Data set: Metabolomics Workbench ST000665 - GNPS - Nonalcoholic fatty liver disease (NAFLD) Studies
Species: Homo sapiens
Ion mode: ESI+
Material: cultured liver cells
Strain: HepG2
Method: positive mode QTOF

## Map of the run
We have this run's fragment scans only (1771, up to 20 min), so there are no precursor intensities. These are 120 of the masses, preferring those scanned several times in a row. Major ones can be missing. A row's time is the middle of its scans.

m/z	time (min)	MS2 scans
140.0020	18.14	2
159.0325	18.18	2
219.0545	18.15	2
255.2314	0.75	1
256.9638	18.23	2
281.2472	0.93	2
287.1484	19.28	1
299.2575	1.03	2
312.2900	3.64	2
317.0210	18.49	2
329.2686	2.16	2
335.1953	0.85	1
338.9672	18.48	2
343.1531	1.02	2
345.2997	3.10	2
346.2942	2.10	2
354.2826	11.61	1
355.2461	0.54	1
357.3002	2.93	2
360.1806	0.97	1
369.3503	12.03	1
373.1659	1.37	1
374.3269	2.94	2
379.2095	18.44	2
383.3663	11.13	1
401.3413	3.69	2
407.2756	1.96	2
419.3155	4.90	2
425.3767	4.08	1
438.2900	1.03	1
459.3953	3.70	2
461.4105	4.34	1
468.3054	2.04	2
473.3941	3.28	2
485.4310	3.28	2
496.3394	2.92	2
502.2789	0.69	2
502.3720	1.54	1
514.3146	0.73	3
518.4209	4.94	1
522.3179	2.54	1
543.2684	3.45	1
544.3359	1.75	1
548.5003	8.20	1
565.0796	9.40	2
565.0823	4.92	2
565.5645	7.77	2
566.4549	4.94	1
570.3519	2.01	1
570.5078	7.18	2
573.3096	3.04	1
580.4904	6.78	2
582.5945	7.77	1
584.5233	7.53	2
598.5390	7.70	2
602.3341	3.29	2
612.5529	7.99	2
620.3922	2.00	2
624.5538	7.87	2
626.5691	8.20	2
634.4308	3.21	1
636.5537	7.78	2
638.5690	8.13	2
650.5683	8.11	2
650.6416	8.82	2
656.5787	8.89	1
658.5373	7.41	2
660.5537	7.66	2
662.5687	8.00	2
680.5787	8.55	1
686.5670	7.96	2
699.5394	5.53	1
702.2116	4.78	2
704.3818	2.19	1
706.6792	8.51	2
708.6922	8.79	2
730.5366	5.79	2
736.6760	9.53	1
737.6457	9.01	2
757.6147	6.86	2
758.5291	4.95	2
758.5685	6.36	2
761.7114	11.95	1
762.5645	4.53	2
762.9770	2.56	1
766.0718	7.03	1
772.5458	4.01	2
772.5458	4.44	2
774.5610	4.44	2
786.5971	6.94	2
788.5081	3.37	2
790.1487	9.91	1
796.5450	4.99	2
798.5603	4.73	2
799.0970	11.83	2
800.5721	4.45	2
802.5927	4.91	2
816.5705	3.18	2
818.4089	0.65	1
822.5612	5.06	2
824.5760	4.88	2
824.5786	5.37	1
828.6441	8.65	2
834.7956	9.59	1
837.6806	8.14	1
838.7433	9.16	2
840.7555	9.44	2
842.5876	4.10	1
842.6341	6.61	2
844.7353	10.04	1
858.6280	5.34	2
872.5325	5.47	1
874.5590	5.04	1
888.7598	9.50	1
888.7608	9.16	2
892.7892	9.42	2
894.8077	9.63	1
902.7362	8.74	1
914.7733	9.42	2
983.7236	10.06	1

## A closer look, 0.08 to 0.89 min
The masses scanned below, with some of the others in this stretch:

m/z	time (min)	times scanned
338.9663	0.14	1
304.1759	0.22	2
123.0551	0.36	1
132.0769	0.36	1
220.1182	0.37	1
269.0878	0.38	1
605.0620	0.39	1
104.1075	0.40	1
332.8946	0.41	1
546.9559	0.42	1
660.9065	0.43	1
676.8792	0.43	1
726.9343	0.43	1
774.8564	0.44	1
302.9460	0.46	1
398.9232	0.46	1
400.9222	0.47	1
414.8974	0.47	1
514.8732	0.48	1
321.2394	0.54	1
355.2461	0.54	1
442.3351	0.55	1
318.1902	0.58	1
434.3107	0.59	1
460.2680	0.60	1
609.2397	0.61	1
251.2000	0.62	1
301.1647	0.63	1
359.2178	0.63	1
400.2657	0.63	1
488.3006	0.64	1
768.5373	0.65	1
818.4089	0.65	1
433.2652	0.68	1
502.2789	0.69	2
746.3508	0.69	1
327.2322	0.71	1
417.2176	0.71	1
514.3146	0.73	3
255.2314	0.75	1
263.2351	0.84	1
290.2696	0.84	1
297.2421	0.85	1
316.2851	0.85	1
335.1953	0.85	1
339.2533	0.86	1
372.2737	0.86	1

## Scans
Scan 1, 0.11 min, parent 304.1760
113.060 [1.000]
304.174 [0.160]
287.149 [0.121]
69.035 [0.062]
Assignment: [M+NH4]+ of C14H22O6; a weak lead is C=C(C)C(=O)OCCOCCOCCOC(=O)C(=C)C or something close to it.
Structure candidates for C14H22O6 [M+NH4]+, most likely first: 0.47 C=C(C)C(=O)OCCOCCOCCOC(=O)C(=C)C; 0.53 something else

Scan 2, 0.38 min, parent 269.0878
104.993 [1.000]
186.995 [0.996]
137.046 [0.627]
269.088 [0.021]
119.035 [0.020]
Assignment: Inosine, O=c1nc[nH]c2c1ncn2C1OC(CO)C(O)C1O; C10H12N4O5, [M+H]+. No standard was run.
Structure candidates for C10H12N4O5 [M+H]+, most likely first: 0.91 Inosine, O=c1nc[nH]c2c1ncn2C1OC(CO)C(O)C1O; 0.09 something else

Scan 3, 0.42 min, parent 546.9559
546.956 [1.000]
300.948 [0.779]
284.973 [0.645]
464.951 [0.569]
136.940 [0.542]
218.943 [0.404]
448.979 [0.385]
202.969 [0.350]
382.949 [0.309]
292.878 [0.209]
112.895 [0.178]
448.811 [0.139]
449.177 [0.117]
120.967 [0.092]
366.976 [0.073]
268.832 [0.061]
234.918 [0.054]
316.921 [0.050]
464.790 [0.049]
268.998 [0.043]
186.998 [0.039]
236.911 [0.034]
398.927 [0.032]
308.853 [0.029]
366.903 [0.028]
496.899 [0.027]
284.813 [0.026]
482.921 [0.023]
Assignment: Likely inorganic or metal-containing ion.

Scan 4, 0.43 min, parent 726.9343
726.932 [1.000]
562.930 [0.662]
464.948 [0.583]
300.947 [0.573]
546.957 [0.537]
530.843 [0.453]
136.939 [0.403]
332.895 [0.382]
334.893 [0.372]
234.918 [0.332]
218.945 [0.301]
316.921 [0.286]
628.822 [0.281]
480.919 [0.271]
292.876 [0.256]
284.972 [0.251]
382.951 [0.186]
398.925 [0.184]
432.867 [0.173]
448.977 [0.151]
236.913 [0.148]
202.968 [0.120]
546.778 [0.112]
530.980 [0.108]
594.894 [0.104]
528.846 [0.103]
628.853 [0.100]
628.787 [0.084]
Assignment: Likely salt cluster ion: C14H24O18PNa6K2+.

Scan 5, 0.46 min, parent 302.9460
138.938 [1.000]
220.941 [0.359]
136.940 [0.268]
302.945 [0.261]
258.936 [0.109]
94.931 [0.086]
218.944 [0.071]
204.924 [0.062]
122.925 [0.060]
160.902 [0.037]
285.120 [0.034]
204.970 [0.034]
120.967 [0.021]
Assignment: Likely inorganic or metal-containing ion.

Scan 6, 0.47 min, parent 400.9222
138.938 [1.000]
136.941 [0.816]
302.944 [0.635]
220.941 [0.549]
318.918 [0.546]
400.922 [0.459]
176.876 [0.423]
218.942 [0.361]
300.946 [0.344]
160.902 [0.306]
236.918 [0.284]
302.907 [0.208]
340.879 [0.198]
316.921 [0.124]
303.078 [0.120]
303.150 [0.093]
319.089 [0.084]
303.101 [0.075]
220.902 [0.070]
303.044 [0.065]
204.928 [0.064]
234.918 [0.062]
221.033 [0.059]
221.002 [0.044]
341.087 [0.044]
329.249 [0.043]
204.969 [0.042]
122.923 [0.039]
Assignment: Likely inorganic or metal-containing ion.

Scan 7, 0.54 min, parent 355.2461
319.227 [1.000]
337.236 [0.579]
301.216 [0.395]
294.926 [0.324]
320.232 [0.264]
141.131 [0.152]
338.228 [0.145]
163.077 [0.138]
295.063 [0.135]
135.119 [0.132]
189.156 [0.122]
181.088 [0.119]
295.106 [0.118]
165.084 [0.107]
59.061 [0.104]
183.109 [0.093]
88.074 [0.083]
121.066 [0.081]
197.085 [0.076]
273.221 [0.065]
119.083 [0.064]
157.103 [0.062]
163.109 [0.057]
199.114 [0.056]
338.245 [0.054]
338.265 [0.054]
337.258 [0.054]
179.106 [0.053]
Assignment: Likely formula C20H34O5 ([M+H]+, ion C20H35O5+).

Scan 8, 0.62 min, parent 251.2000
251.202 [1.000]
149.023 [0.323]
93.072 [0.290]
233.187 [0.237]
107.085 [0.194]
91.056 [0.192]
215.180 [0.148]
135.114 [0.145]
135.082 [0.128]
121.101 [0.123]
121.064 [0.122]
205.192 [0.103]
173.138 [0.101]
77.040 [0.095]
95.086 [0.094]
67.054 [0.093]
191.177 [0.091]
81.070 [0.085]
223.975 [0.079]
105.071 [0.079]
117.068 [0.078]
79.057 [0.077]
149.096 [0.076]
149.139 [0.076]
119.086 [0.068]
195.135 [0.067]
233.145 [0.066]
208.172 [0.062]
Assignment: Fragment formulas: 215.180 C16H23+, 135.082 C9H11O+, 121.101 C9H13+, 121.064 C8H9O+, 107.085 C8H11+, 95.086 C7H11+. The ion is C16H27O2+.

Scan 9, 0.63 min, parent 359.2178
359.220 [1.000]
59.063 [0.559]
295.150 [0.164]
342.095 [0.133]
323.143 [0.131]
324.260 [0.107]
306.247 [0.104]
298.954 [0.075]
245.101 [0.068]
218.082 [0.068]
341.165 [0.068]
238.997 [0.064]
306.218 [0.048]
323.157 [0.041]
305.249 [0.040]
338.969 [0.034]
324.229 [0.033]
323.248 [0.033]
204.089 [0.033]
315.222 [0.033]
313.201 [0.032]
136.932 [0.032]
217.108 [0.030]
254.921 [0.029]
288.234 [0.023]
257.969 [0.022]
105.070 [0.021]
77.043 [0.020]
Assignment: Best ion formula, uncertain: C20H32NaO4+. Another ion of the same compound would help confirm this. Much of the strong signal is not assigned to this ion.

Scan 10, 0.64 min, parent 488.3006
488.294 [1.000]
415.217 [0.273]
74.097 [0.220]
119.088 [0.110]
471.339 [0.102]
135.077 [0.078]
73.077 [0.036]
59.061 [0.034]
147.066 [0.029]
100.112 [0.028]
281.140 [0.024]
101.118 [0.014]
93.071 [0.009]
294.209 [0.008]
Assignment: Low-mass fragments fit 100.112 C6H14N+, 74.097 C4H12N+, 73.077 C3H9N2+, 59.061 C2H7N2+.

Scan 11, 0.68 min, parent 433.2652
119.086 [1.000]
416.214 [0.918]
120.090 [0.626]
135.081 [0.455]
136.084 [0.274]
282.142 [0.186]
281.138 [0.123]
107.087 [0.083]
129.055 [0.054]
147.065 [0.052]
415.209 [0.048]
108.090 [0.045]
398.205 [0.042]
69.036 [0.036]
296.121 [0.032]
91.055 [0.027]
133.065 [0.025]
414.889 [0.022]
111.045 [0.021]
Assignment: Low-mass fragments fit 119.086 C9H11+, 107.087 C8H11+.

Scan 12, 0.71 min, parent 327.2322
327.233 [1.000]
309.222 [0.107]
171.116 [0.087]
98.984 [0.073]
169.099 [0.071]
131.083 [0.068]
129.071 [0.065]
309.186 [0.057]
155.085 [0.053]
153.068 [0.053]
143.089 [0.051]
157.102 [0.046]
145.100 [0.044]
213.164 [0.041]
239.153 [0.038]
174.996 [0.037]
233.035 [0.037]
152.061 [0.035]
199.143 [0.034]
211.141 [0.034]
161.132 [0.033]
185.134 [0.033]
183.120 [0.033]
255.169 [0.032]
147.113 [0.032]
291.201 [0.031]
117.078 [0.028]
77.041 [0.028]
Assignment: Fragment formulas: 309.222 C22H29O+, 129.071 C10H9+. Best ion formula, uncertain: C22H31O2+.

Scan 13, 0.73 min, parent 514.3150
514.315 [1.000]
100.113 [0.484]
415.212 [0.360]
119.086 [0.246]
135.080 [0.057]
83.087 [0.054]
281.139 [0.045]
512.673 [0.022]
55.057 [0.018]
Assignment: Tentative formulas, best first: C30H44NO6+ 0.36. Low-mass fragments fit 119.086 C9H11+, 100.113 C6H14N+, 83.087 C6H11+.

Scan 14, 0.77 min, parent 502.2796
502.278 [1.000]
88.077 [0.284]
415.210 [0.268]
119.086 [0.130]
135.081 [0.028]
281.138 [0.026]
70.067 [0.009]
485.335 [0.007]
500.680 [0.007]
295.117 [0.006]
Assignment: Tentative formulas, best first: C28H40NO7+ 0.22. Low-mass fragments fit 119.086 C9H11+, 88.077 C4H10NO+.

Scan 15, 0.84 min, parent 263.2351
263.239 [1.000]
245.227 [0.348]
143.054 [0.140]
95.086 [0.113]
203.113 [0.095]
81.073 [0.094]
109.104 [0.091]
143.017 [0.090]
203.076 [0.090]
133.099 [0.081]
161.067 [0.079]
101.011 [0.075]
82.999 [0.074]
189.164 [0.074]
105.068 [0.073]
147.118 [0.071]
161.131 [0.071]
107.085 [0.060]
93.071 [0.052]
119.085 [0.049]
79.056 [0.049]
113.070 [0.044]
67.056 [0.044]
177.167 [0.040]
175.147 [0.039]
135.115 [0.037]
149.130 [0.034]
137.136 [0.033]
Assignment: The ion is C18H31O+. Another ion of the same compound would help confirm this.

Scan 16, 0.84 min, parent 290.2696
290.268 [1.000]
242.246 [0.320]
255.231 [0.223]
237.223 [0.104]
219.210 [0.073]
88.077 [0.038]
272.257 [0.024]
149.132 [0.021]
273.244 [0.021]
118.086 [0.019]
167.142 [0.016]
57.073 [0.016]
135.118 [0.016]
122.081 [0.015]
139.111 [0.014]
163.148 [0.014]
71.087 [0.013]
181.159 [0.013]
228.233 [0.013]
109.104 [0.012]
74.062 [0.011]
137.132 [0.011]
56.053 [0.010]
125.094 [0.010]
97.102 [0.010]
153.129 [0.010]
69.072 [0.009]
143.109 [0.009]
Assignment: The ion is C16H36NO3+.

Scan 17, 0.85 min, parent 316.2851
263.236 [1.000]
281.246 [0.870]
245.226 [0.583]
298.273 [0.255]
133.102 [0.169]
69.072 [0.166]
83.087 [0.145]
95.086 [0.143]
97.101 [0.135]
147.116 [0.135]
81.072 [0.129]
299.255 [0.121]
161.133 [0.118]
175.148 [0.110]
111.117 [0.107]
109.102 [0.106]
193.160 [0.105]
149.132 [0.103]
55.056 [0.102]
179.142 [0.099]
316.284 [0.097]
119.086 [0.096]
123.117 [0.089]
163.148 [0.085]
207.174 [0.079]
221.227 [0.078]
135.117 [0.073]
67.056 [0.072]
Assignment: The ion is C18H38NO3+.

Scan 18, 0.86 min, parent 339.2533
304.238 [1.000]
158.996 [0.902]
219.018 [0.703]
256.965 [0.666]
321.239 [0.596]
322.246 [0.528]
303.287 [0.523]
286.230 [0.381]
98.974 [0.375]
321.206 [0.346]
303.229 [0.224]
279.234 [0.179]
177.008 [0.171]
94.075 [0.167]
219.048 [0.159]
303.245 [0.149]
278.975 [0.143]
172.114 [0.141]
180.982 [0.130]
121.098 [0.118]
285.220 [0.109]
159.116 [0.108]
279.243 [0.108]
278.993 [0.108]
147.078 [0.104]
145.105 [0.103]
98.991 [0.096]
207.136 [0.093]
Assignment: Mass differences fit C2H4O2 to 279.234.

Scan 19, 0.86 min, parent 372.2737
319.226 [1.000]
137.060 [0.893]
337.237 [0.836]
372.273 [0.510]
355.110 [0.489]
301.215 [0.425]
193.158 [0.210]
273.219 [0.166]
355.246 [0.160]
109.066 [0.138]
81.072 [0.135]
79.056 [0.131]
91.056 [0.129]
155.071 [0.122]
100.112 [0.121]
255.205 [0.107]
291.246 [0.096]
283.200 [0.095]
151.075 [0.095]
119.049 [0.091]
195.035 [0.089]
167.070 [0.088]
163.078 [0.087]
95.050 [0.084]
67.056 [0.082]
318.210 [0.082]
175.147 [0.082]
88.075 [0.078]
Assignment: The ion is C20H38NO5+.

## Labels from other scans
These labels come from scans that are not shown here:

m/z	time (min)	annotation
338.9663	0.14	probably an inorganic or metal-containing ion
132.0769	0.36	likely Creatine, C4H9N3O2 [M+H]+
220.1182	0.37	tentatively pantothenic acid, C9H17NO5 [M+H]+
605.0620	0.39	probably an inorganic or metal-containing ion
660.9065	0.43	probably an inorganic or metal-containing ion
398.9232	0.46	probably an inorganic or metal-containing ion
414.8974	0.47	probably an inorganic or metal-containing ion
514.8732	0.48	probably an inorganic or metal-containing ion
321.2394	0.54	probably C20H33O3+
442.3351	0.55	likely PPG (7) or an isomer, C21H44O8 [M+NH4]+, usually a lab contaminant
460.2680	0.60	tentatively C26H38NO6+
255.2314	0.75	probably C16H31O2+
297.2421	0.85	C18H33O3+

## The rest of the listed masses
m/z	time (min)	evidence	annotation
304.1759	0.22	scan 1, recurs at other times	tentatively C=C(C)C(=O)OCCOCCOCCOC(=O)C(=C)C or an isomer, C14H22O6 [M+NH4]+, usually a lab contaminant (perhaps background, or a peak's tail)
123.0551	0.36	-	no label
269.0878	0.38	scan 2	Inosine, C10H12N4O5 [M+H]+
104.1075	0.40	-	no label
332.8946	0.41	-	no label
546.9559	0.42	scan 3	probably an inorganic or metal-containing ion
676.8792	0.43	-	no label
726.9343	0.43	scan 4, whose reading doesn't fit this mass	no label
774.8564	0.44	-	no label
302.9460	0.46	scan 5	probably an inorganic or metal-containing ion
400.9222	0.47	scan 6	probably an inorganic or metal-containing ion
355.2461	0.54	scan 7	probably C20H34O5 [M+H]+
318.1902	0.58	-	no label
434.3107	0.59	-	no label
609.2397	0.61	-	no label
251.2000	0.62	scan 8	probably C16H27O2+
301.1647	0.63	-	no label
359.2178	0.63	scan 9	tentatively C20H32NaO4+ (the spectrum may be mixed)
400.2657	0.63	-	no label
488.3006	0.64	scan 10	no label
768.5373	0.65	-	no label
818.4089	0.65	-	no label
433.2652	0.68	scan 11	no label
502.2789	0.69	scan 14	no label
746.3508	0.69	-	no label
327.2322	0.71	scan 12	tentatively C22H31O2+
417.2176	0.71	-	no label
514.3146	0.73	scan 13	no label
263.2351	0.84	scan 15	probably C18H31O+
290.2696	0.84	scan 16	C16H36NO3+
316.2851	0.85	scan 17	C18H38NO3+
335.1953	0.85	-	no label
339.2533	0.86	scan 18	no label
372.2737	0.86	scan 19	C20H38NO5+